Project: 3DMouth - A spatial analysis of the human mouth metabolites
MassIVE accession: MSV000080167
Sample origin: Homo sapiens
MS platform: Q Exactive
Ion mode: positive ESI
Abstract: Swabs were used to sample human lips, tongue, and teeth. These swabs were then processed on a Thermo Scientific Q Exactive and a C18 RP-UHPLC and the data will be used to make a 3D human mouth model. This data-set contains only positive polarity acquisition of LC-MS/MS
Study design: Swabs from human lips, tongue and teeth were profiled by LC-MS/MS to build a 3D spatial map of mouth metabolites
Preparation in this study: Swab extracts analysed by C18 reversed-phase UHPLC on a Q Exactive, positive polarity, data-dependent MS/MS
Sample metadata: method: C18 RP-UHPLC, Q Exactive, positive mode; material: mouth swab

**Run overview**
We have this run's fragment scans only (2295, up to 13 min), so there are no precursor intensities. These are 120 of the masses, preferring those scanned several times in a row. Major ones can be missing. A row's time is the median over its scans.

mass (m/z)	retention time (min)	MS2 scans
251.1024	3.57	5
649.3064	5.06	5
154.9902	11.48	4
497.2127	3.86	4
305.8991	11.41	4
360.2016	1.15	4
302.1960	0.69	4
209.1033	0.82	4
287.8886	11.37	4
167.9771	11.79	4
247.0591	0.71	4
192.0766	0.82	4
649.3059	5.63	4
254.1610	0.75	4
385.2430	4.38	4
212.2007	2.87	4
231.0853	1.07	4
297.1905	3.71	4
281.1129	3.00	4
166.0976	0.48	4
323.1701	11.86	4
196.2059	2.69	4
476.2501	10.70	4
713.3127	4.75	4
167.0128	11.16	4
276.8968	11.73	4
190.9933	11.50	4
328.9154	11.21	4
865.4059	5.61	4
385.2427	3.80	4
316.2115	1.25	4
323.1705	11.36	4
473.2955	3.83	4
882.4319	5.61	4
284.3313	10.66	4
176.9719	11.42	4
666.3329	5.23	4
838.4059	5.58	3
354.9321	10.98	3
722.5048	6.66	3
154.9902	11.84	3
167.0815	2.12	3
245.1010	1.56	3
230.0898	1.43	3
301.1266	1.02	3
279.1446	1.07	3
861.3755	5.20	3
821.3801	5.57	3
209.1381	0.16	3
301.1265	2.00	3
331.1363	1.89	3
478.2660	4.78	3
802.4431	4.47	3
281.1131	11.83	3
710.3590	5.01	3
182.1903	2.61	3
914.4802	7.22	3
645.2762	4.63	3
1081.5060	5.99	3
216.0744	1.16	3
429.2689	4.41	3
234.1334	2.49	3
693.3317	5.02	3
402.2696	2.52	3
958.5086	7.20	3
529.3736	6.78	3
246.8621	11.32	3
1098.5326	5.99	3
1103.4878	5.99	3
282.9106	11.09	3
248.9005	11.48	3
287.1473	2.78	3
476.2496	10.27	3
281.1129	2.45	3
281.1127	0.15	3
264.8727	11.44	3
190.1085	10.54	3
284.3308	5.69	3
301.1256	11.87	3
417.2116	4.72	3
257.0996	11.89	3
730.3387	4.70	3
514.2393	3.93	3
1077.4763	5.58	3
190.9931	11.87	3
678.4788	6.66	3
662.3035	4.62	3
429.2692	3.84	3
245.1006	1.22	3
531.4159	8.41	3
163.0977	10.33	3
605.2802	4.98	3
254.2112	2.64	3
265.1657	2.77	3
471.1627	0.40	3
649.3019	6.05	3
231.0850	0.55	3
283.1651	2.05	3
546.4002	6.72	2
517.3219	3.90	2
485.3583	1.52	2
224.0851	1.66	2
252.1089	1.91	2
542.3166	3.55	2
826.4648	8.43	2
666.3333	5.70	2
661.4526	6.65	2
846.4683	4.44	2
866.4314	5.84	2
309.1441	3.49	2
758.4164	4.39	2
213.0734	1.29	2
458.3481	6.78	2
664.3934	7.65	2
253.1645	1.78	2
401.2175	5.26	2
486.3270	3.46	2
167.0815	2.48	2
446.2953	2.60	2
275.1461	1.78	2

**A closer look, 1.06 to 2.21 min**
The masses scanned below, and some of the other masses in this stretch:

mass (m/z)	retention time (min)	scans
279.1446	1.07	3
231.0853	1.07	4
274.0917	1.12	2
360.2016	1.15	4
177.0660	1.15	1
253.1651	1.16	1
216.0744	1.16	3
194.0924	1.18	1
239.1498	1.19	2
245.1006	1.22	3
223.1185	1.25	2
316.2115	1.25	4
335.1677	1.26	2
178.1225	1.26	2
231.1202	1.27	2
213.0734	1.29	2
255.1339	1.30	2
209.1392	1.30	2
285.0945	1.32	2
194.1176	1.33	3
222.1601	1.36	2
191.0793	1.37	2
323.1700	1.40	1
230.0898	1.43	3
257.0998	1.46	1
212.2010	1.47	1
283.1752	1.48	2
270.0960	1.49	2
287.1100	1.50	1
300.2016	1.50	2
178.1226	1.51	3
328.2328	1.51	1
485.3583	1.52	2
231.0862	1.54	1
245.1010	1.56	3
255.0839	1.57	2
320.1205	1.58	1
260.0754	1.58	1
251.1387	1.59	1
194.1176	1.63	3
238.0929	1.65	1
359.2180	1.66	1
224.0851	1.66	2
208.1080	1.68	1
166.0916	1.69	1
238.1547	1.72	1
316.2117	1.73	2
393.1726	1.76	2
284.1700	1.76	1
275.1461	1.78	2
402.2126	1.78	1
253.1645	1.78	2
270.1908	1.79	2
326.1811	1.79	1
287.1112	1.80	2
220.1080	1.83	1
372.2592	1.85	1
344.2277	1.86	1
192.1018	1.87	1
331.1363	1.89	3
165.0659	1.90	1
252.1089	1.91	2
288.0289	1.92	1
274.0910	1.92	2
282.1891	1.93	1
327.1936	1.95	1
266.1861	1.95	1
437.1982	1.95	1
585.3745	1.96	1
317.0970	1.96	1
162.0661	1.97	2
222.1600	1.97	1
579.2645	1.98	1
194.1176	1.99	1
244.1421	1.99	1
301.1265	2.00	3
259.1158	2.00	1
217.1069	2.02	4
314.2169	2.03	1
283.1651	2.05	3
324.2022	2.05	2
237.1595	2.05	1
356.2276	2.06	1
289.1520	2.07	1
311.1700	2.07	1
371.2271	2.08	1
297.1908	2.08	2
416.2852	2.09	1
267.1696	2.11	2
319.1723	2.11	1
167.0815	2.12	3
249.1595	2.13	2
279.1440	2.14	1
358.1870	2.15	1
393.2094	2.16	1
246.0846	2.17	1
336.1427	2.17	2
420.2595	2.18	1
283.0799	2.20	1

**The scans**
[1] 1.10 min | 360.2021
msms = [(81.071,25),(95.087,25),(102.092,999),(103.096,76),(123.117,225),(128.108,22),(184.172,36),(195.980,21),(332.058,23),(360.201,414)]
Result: Likely formula C17H29NO7 ([M+H]+, ion C17H30NO7+).
Candidates for C17H29NO7 [M+H]+, with the chance of each: CC1(C)CC(OC(=O)CC(CC(=O)O)C(=O)O)CC(C)(C)N1CCO (in silico): 0.13 | other: 0.87
Annotated peaks: 102.092 = C5H12NO+ | 123.117 = C9H15+ | 360.201 = C17H30NO7+ (precursor)

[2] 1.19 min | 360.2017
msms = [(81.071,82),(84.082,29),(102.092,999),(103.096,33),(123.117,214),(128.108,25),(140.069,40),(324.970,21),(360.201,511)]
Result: Likely formula C17H29NO7 ([M+H]+, ion C17H30NO7+).
Candidates for C17H29NO7 [M+H]+, with the chance of each: CC1(C)CC(OC(=O)CC(CC(=O)O)C(=O)O)CC(C)(C)N1CCO (in silico): 0.13 | other: 0.87
Annotated peaks: 81.071 = C6H9+ | 102.092 = C5H12NO+ | 123.117 = C9H15+ | 360.201 = C17H30NO7+ (precursor)

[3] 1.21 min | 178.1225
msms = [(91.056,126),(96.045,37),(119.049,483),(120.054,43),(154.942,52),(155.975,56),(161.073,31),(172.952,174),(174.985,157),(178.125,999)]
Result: Ion formula C11H16NO+; adduct and structure open.
Annotated peaks: 91.056 = C7H7+ loss of C4H9NO | 96.045 = C5H6NO+ loss of C6H10 | 119.049 = C8H7O+ loss of C3H9N | 178.125 = C11H16NO+ (precursor)

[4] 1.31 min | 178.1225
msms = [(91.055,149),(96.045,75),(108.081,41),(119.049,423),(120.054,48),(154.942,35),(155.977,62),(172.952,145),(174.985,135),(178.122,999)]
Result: Ion formula C11H16NO+; adduct and structure open.
Annotated peaks: 91.055 = C7H7+ loss of C4H9NO | 96.045 = C5H6NO+ loss of C6H10 | 108.081 = C7H10N+ loss of C4H6O | 119.049 = C8H7O+ loss of C3H9N | 178.122 = C11H16NO+ (precursor)

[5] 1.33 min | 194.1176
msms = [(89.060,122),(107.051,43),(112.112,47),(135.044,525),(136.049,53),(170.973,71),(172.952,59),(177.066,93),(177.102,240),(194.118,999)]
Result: Ion formula C11H16NO2+; adduct and structure open.
Annotated peaks: 107.051 = C7H7O+ loss of C4H9NO | 112.112 = C7H14N+ loss of C4H2O2 | 135.044 = C8H7O2+ loss of C3H9N | 194.118 = C11H16NO2+ (precursor)

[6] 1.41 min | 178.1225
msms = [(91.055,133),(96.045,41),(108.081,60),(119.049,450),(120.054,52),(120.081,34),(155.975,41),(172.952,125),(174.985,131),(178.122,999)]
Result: Ion formula C11H16NO+; adduct and structure open.
Annotated peaks: 91.055 = C7H7+ loss of C4H9NO | 96.045 = C5H6NO+ loss of C6H10 | 108.081 = C7H10N+ loss of C4H6O | 119.049 = C8H7O+ loss of C3H9N | 120.081 = C8H10N+ loss of C3H6O | 178.122 = C11H16NO+ (precursor)

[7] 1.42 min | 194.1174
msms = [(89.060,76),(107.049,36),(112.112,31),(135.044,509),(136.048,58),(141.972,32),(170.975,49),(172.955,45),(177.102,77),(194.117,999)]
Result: Ion formula C11H16NO2+; adduct and structure open.
Annotated peaks: 107.049 = C7H7O+ loss of C4H9NO | 112.112 = C7H14N+ loss of C4H2O2 | 135.044 = C8H7O2+ loss of C3H9N | 194.117 = C11H16NO2+ (precursor)

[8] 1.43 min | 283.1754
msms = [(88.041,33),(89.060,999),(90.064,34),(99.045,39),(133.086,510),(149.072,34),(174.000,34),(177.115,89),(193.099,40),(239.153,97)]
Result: [M+H]+ of Hexaethylene glycol (C12H26O7); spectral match. OCCOCCOCCOCCOCCOCCO.
Annotated peaks: 89.060 = C4H9O2+ (*CCOCCO) | 177.115 = C8H17O4+ (*CCOCCOCCOCCO)

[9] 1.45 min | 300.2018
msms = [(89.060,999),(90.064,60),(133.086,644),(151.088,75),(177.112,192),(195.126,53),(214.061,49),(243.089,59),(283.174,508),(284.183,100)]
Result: Comes out with scan 8, and the two masses fit one molecule, C12H26O7, as [M+H]+ there and [M+NH4]+ here. C12H26O7, seen as [M+NH4]+; assigned to Hexaethylene glycol, OCCOCCOCCOCCOCCOCCO. Class: Organooxygen compounds.
Candidates for C12H26O7 [M+NH4]+, with the chance of each: Hexaethylene glycol, OCCOCCOCCOCCOCCOCCO: 0.92 | other: 0.08
Annotated peaks: 89.060 = C4H9O2+ (*CCOCCO) | 283.174 = C12H27O7+ loss of NH3

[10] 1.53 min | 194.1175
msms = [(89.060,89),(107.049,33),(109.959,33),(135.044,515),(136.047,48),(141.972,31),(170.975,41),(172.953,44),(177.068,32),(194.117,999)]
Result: Ion formula C11H16NO2+; adduct and structure open.
Annotated peaks: 107.049 = C7H7O+ loss of C4H9NO | 135.044 = C8H7O2+ loss of C3H9N | 194.117 = C11H16NO2+ (precursor)

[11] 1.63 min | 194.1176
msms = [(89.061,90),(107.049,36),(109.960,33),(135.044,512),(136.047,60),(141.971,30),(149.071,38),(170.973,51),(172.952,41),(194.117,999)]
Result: Ion formula C11H16NO2+; adduct and structure open.
Annotated peaks: 107.049 = C7H7O+ loss of C4H9NO | 135.044 = C8H7O2+ loss of C3H9N | 194.117 = C11H16NO2+ (precursor)

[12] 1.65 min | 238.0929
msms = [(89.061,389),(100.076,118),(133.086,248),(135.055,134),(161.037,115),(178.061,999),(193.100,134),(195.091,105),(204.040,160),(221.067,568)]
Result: Likely formula C9H11N5O3 ([M+H]+, ion C9H12N5O3+).
Annotated peaks: 89.061 = C4H9O2+ loss of C5H3N5O | 100.076 = C5H10NO+ loss of C4H2N4O2 | 135.055 = C7H7N2O+ loss of C2H5N3O2 | 161.037 = C8H5N2O2+ loss of CH7N3O | 178.061 = C8H8N3O2+ loss of CH4N2O | 221.067 = C9H9N4O3+ loss of NH3

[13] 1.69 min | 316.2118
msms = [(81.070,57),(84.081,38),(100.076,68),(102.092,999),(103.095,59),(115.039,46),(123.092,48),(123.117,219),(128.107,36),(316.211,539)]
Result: Likely formula C16H29NO5 ([M+H]+, ion C16H30NO5+).
Candidates for C16H29NO5 [M+H]+, with the chance of each: COC(=O)CCC(=O)OCCN1C(C)(C)CC(O)CC1(C)C: 0.11 | CC1(C)CC(OC(=O)CCCC(=O)O)CC(C)(C)N1CCO (in silico): 0.03 | COC(=O)CCC(=O)OC1CC(C)(C)N(CCO)C(C)(C)C1 (in silico): 0.03 | other: 0.83
Annotated peaks: 81.070 = C6H9+ | 100.076 = C5H10NO+ | 102.092 = C5H12NO+ | 115.039 = C5H7O3+ | 123.117 = C9H15+ loss of C7H15NO5 | 316.211 = C16H30NO5+ (precursor)

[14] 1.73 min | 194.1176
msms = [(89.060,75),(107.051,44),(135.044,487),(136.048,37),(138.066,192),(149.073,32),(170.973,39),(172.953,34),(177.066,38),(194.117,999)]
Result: Ion formula C11H16NO2+; adduct and structure open.
Annotated peaks: 107.051 = C7H7O+ loss of C4H9NO | 135.044 = C8H7O2+ loss of C3H9N | 194.117 = C11H16NO2+ (precursor)

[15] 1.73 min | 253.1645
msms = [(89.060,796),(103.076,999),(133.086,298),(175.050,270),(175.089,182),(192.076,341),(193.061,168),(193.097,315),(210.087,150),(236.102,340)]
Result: Likely formula C11H24O6 ([M+H]+, ion C11H25O6+).
Candidates for C11H24O6 [M+H]+, with the chance of each: 2,5,8,11,14-Pentaoxahexadecan-16-ol, COCCOCCOCCOCCOCCO: 0.19 | other: 0.81
Annotated peaks: 89.060 = C4H9O2+ loss of C7H16O4 | 103.076 = C5H11O2+ loss of C6H14O4

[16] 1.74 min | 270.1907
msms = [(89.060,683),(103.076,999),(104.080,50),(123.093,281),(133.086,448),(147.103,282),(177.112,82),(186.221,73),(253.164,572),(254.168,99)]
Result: Elutes with scan 15, and together they fit one molecule, C11H24O6, as [M+H]+ there and [M+NH4]+ here. C11H24O6, seen as [M+NH4]+; assigned to 2,5,8,11,14-Pentaoxahexadecan-16-ol, COCCOCCOCCOCCOCCO.
Candidates for C11H24O6 [M+NH4]+, with the chance of each: 2,5,8,11,14-Pentaoxahexadecan-16-ol, COCCOCCOCCOCCOCCO: 0.93 | other: 0.07
Annotated peaks: 89.060 = C4H9O2+ | 103.076 = C5H11O2+ (*CCOCCOC) | 147.103 = C7H15O3+ (*CCOCCOCCOC) | 177.112 = C8H17O4+ | 253.164 = C11H25O6+ loss of NH3

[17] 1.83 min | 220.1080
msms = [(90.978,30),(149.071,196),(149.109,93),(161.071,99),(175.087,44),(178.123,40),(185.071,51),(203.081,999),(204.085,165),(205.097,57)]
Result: Ion formula C11H14N3O2+; adduct and structure open.
Annotated peaks: 149.071 = C8H9N2O+ loss of C3H5NO | 149.109 = C9H13N2+ loss of C2HNO2 | 161.071 = C9H9N2O+ loss of C2H5NO | 175.087 = C10H11N2O+ loss of CH3NO | 185.071 = C11H9N2O+ loss of H2O + NH3 | 203.081 = C11H11N2O2+ loss of NH3

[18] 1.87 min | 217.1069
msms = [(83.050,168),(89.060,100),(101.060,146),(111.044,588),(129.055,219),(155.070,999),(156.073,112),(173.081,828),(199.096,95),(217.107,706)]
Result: Ion formula C10H17O5+; adduct and structure open.
Annotated peaks: 83.050 = C5H7O+ loss of C5H10O4 | 89.060 = C4H9O2+ loss of C6H8O3 | 101.060 = C5H9O2+ loss of C5H8O3 | 111.044 = C6H7O2+ loss of C4H10O3 | 129.055 = C6H9O3+ loss of C4H8O2 | 173.081 = C8H13O4+ loss of C2H4O | 199.096 = C10H15O4+ loss of H2O | 217.107 = C10H17O5+ (precursor)

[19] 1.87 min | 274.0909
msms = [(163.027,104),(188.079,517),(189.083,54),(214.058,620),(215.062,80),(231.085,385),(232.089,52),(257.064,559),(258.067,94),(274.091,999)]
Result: Ion formula probably C10H13N5NaO3+.
Annotated peaks: 214.058 = C9H9N3NaO2+ loss of CH4N2O | 231.085 = C9H12N4NaO2+ loss of HNCO | 257.064 = C10H10N4NaO3+ loss of NH3 | 274.091 = C10H13N5NaO3+ (precursor)

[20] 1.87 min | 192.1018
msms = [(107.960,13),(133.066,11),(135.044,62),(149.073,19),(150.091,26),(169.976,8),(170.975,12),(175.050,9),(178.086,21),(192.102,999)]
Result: Ion formula C11H14NO2+; adduct and structure open.
Annotated peaks: 133.066 = C9H9O+ loss of C2H5NO | 135.044 = C8H7O2+ loss of C3H7N | 150.091 = C9H12NO+ loss of C2H2O | 178.086 = C10H12NO2+ loss of CH2 | 192.102 = C11H14NO2+ (precursor)

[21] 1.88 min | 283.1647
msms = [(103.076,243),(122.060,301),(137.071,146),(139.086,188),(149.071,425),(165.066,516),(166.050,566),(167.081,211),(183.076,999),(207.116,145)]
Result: Likely formula C14H22N2O4 ([M+H]+, ion C14H23N2O4+). A better scan would help confirm this.
Annotated peaks: 103.076 = C5H11O2+ loss of C9H12N2O2 | 122.060 = C7H8NO+ loss of C7H15NO3 | 137.071 = C7H9N2O+ loss of C7H14O3 | 139.086 = C7H11N2O+ loss of C7H12O3 | 149.071 = C8H9N2O+ loss of C6H14O3 | 165.066 = C8H9N2O2+ loss of C6H14O2 | 166.050 = C8H8NO3+ loss of C6H15NO | 167.081 = C8H11N2O2+ loss of C6H12O2 | 183.076 = C8H11N2O3+ loss of C6H12O

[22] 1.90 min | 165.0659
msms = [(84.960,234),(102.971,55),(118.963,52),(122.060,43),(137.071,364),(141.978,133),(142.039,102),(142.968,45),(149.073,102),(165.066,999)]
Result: Ion formula probably C8H9N2O2+.

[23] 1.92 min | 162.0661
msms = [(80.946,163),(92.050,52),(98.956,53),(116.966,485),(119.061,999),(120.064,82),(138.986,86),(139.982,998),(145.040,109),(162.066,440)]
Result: Likely formula C8H7N3O ([M+H]+, ion C8H8N3O+). Some main peaks are unassigned, so the spectrum may be mixed.

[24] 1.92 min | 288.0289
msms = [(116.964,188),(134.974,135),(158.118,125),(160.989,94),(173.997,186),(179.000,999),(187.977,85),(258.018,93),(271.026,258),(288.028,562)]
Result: Reads as iron adduct ion (FeC10H16O6+).

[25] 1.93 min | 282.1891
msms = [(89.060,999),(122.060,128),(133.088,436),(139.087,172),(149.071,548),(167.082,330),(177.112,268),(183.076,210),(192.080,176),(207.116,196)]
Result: Fragments with one fitting formula: 89.060 C4H9O2+. Commonly read as 89.060 (polyethylene glycol unit), though other structures fit. Formula: undetermined. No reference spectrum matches.

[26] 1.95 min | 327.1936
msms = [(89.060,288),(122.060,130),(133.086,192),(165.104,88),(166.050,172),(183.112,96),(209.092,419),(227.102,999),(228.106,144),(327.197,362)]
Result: Fragments with one fitting formula: 89.060 C4H9O2+. Commonly read as 89.060 (polyethylene glycol unit), though other structures fit. Formula: undetermined. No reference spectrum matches.

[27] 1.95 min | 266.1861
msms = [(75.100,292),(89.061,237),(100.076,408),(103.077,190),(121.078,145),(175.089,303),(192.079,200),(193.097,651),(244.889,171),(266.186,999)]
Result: Ion formula C14H24N3O2+; adduct and structure open. A better scan would help confirm this.
Annotated peaks: 100.076 = C5H10NO+ loss of C9H14N2O | 103.077 = C5H11O2+ loss of C9H13N3 | 121.078 = C7H9N2+ loss of C7H15NO2 | 193.097 = C10H13N2O2+ loss of C4H11N | 266.186 = C14H24N3O2+ (precursor)

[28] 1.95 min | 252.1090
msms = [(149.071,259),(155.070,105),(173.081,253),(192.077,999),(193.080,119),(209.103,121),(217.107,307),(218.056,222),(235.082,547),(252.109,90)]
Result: Likely formula C10H13N5O3 ([M+H]+, ion C10H14N5O3+).
Annotated peaks: 149.071 = C8H9N2O+ loss of C2H5N3O2 | 192.077 = C9H10N3O2+ loss of CH4N2O | 209.103 = C9H13N4O2+ loss of HNCO | 235.082 = C10H11N4O3+ loss of NH3 | 252.109 = C10H14N5O3+ (precursor)

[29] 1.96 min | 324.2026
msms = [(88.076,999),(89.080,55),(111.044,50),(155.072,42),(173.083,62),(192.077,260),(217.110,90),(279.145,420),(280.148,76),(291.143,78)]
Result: Ion formula C14H30NO7+; adduct and structure open. A better scan would help confirm this.
Annotated peaks: 111.044 = C6H7O2+ | 279.145 = C12H23O7+ loss of C2H7N

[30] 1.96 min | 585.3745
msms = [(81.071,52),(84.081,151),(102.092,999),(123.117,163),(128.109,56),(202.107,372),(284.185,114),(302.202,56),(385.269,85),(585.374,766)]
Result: Ion formula probably C30H53N2O9+.
Candidates for C30H52N2O9 [M+H]+, with the chance of each: CC1(C)CC(OC(=O)CCC(=O)OC2CC(C)(C)N(CCOC(=O)CCC(=O)O)C(C)(C)C2)CC(C)(C)N1CCO (in silico): 0.10 | other: 0.90
Annotated peaks: 81.071 = C6H9+ | 84.081 = C5H10N+ | 102.092 = C5H12NO+ | 123.117 = C9H15+ | 128.109 = C7H14NO+ | 202.107 = C9H16NO4+ | 284.185 = C15H26NO4+ | 385.269 = C20H37N2O5+ | 585.374 = C30H53N2O9+ (precursor)

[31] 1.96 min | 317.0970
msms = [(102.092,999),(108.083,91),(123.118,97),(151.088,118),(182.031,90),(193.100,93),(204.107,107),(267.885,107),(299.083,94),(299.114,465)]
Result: Fragments with one fitting formula: 108.083 C7H10N+. Formula: undetermined. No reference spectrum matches.

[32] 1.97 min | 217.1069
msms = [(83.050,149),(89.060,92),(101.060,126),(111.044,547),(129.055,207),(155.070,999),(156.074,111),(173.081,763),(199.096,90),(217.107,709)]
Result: Ion formula C10H17O5+; adduct and structure open.
Annotated peaks: 83.050 = C5H7O+ loss of C5H10O4 | 89.060 = C4H9O2+ loss of C6H8O3 | 101.060 = C5H9O2+ loss of C5H8O3 | 111.044 = C6H7O2+ loss of C4H10O3 | 129.055 = C6H9O3+ loss of C4H8O2 | 173.081 = C8H13O4+ loss of C2H4O | 199.096 = C10H15O4+ loss of H2O | 217.107 = C10H17O5+ (precursor)

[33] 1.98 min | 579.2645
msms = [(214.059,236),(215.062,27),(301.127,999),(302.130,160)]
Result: Ion formula probably C24H44NaO14+. This ion alone may not settle the call.

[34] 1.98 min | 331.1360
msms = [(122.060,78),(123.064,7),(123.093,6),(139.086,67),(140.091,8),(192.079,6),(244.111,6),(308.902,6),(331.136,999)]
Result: Ion formula C13H24NaO8+; adduct and structure open. This ion alone may not settle the call.

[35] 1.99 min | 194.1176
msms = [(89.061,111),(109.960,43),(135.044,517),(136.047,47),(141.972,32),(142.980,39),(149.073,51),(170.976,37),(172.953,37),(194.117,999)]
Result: Ion formula C11H16NO2+; adduct and structure open.
Annotated peaks: 135.044 = C8H7O2+ loss of C3H9N | 194.117 = C11H16NO2+ (precursor)

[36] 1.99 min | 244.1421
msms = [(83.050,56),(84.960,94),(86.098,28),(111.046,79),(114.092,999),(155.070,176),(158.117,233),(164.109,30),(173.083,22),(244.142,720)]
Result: Likely formula C12H19N3O ([M+Na]+, ion C12H19N3NaO+). This ion alone may not settle the call.
Annotated peaks: 83.050 = C5H7O+ loss of C7H12N3Na | 114.092 = C6H12NO+ loss of C6H7N2Na | 244.142 = C12H19N3NaO+ (precursor)

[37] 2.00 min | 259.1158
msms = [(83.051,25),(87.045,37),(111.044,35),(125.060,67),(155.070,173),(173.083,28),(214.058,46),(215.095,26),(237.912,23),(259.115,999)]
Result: Likely formula C10H20O6 ([M+Na]+, ion C10H20NaO6+). This ion alone may not settle the call.
Annotated peaks: 83.051 = C5H7O+ | 87.045 = C4H7O2+ loss of C6H13NaO4 | 111.044 = C6H7O2+ | 125.060 = C7H9O2+ | 259.115 = C10H20NaO6+ (precursor)

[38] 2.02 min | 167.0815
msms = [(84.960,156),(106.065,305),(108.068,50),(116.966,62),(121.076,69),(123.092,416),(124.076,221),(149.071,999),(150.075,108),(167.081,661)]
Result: Likely formula C8H10N2O2 ([M+H]+, ion C8H11N2O2+).
Annotated peaks: 106.065 = C7H8N+ loss of CH3NO2 | 121.076 = C7H9N2+ loss of CH2O2 | 123.092 = C7H11N2+ loss of CO2 | 124.076 = C7H10NO+ loss of HNCO | 149.071 = C8H9N2O+ loss of H2O | 167.081 = C8H11N2O2+ (precursor)

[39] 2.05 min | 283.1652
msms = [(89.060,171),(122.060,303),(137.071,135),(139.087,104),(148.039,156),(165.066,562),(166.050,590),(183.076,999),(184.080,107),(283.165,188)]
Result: Ion formula C14H23N2O4+; adduct and structure open.
Annotated peaks: 122.060 = C7H8NO+ loss of C7H15NO3 | 137.071 = C7H9N2O+ loss of C7H14O3 | 139.087 = C7H11N2O+ loss of C7H12O3 | 148.039 = C8H6NO2+ | 165.066 = C8H9N2O2+ loss of C6H14O2 | 166.050 = C8H8NO3+ loss of C6H15NO | 183.076 = C8H11N2O3+ loss of C6H12O | 283.165 = C14H23N2O4+ (precursor)

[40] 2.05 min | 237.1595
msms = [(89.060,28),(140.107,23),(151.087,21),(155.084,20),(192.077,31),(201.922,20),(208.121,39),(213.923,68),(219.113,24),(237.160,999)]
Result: Ion formula probably C13H21N2O2+. A better scan would help confirm this.

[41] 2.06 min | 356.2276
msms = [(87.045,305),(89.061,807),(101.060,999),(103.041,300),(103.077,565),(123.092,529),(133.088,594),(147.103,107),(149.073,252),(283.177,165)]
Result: Fragments with one fitting formula: 89.061 C4H9O2+, 87.045 C4H7O2+. Commonly read as 89.061 (polyethylene glycol unit), though other structures fit. Formula: undetermined. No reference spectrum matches.

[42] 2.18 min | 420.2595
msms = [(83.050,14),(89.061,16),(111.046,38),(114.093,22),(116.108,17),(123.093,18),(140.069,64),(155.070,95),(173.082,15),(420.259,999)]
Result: Fragments with one fitting formula: 123.093 C7H11N2+, 89.061 C4H9O2+. Commonly read as 89.061 (polyethylene glycol unit), though other structures fit. Formula: undetermined. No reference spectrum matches.

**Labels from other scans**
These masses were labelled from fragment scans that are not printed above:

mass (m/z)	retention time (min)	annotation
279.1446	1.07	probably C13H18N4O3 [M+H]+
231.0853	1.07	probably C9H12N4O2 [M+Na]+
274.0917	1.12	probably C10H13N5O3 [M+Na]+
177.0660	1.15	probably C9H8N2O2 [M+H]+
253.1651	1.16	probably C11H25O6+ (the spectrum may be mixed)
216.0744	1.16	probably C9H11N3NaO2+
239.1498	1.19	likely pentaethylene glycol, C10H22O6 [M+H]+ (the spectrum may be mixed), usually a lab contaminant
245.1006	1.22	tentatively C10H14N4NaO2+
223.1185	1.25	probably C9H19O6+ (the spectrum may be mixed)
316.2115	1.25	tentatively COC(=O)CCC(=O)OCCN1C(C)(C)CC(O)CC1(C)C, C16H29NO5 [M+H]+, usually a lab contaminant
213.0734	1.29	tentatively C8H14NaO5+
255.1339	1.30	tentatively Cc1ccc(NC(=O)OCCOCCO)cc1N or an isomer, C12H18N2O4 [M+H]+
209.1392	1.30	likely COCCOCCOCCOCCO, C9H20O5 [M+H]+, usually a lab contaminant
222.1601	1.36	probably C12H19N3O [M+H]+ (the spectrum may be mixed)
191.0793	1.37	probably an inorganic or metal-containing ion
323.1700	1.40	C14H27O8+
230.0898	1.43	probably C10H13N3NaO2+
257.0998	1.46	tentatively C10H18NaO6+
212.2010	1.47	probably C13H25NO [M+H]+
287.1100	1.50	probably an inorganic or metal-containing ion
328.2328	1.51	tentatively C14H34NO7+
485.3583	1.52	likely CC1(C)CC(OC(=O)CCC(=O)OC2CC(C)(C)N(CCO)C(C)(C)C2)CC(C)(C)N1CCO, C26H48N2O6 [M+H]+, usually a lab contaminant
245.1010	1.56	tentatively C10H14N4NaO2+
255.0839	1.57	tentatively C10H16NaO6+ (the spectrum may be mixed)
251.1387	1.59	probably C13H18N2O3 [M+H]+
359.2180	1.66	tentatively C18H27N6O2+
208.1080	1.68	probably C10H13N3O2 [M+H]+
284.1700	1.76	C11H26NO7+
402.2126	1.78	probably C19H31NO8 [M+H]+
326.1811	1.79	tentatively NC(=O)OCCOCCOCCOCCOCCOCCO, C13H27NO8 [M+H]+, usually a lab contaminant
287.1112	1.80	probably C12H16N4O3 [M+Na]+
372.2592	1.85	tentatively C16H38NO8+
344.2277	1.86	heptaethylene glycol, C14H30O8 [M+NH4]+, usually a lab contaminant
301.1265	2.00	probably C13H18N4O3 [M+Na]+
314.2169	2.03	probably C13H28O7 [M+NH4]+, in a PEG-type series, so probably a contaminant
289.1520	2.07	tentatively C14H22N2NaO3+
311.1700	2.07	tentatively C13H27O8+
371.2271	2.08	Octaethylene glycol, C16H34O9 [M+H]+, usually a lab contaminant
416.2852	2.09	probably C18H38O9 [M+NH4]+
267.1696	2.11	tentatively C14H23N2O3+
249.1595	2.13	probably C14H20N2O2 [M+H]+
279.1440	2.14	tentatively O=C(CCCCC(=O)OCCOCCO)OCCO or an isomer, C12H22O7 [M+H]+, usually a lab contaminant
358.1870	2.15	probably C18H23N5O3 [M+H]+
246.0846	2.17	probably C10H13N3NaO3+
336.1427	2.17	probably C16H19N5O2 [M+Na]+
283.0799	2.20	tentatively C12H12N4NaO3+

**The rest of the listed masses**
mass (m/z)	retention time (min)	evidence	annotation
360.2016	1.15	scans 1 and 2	probably C17H29NO7 [M+H]+
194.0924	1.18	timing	probably [M+NH4]+ of the molecule that gives 177.0660 (C9H8N2O2)
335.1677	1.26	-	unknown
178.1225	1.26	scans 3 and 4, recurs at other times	C11H16NO+ (perhaps background, or a peak's tail)
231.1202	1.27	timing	probably [M+Na]+ of the molecule that gives 209.1392 (likely COCCOCCOCCOCCO), usually a lab contaminant
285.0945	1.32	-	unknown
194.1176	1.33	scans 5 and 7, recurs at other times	C11H16NO2+ (perhaps background, or a peak's tail)
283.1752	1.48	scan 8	putatively Hexaethylene glycol, C12H26O7 [M+H]+, usually a lab contaminant
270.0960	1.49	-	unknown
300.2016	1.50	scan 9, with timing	probably [M+NH4]+ of the molecule that gives 283.1752 (putatively Hexaethylene glycol), usually a lab contaminant
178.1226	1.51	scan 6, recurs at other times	C11H16NO+ (perhaps background, or a peak's tail)
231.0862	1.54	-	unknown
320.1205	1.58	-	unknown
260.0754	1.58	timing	probably [M+Na]+ of the molecule that gives 238.0929 (C9H11N5O3)
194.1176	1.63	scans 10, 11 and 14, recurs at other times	C11H16NO2+ (perhaps background, or a peak's tail)
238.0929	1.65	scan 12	probably C9H11N5O3 [M+H]+
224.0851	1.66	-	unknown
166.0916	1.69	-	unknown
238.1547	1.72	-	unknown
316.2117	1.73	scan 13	probably C16H29NO5 [M+H]+
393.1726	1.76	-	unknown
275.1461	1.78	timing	probably [M+Na]+ of the molecule that gives 270.1908 (2,5,8,11,14-Pentaoxahexadecan-16-ol), usually a lab contaminant
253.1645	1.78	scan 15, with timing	probably [M+H]+ of the molecule that gives 270.1908 (2,5,8,11,14-Pentaoxahexadecan-16-ol), usually a lab contaminant
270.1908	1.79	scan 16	2,5,8,11,14-Pentaoxahexadecan-16-ol, C11H24O6 [M+NH4]+, usually a lab contaminant
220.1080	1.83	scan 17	C11H14N3O2+
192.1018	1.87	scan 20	C11H14NO2+
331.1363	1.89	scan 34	probably C13H24NaO8+
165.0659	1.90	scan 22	tentatively C8H9N2O2+
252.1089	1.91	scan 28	probably C10H13N5O3 [M+H]+
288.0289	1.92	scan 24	probably an iron adduct ion
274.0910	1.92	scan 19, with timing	probably [M+Na]+ of the molecule that gives 252.1089 (C10H13N5O3)
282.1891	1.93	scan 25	unknown
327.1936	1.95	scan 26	unknown
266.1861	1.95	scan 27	probably C14H24N3O2+
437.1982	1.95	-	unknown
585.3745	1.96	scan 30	tentatively C30H53N2O9+
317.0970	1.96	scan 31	unknown
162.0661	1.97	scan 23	probably C8H7N3O [M+H]+ (the spectrum may be mixed)
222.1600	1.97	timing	probably [M+H]+ of the molecule that gives 244.1421 (C12H19N3O)
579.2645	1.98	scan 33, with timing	tentatively C24H44NaO14+, though it may just be [2M+Na]+ of the molecule that gives 301.1265 (C13H18N4O3)
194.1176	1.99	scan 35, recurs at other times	C11H16NO2+ (perhaps background, or a peak's tail)
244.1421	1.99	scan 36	probably C12H19N3O [M+Na]+
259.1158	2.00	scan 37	probably C10H20O6 [M+Na]+
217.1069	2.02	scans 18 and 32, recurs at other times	C10H17O5+ (perhaps background, or a peak's tail)
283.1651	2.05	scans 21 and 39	probably C14H22N2O4 [M+H]+
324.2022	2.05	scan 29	probably C14H30NO7+
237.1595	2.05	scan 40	tentatively C13H21N2O2+
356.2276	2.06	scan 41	unknown
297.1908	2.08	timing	probably [M+H]+ of the molecule that gives 314.2169 (C13H28O7), in a PEG-type series, so probably a contaminant
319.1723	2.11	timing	probably [M+Na]+ of the molecule that gives 314.2169 (C13H28O7), in a PEG-type series, so probably a contaminant
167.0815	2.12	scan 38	probably C8H10N2O2 [M+H]+
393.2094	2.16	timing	probably [M+Na]+ of the molecule that gives 371.2271 (Octaethylene glycol), usually a lab contaminant
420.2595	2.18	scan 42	unknown

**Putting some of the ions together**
- At 1.15 min, 2 masses probably come from one molecule, C9H8N2O2: 177.0660 [M+H]+ and 194.0924 [M+NH4]+.
- At 1.30 min, 2 masses probably come from one molecule, likely COCCOCCOCCOCCO (C9H20O5), usually a lab contaminant: 209.1392 [M+H]+ and 231.1202 [M+Na]+.
- At 1.48 min, 2 masses probably come from one molecule, putatively Hexaethylene glycol (C12H26O7), usually a lab contaminant: 283.1752 [M+H]+ and 300.2016 [M+NH4]+.
- At 1.65 min, 2 masses probably come from one molecule, C9H11N5O3: 238.0929 [M+H]+ and 260.0754 [M+Na]+.
- At 1.79 min, 3 masses probably come from one molecule, 2,5,8,11,14-Pentaoxahexadecan-16-ol (C11H24O6), usually a lab contaminant: 270.1908 [M+NH4]+, 253.1645 [M+H]+ and 275.1461 [M+Na]+.
- At 1.91 min, 2 masses probably come from one molecule, C10H13N5O3: 252.1089 [M+H]+ and 274.0910 [M+Na]+.
- At 1.99 min, 2 masses probably come from one molecule, C12H19N3O: 244.1421 [M+Na]+ and 222.1600 [M+H]+.
- At 2.03 min, 3 masses probably come from one molecule, C13H28O7, in a PEG-type series, so probably a contaminant: 314.2169 [M+NH4]+, 297.1908 [M+H]+ and 319.1723 [M+Na]+.
- At 2.08 min, 2 masses probably come from one molecule, Octaethylene glycol (C16H34O9), usually a lab contaminant: 371.2271 [M+H]+ and 393.2094 [M+Na]+.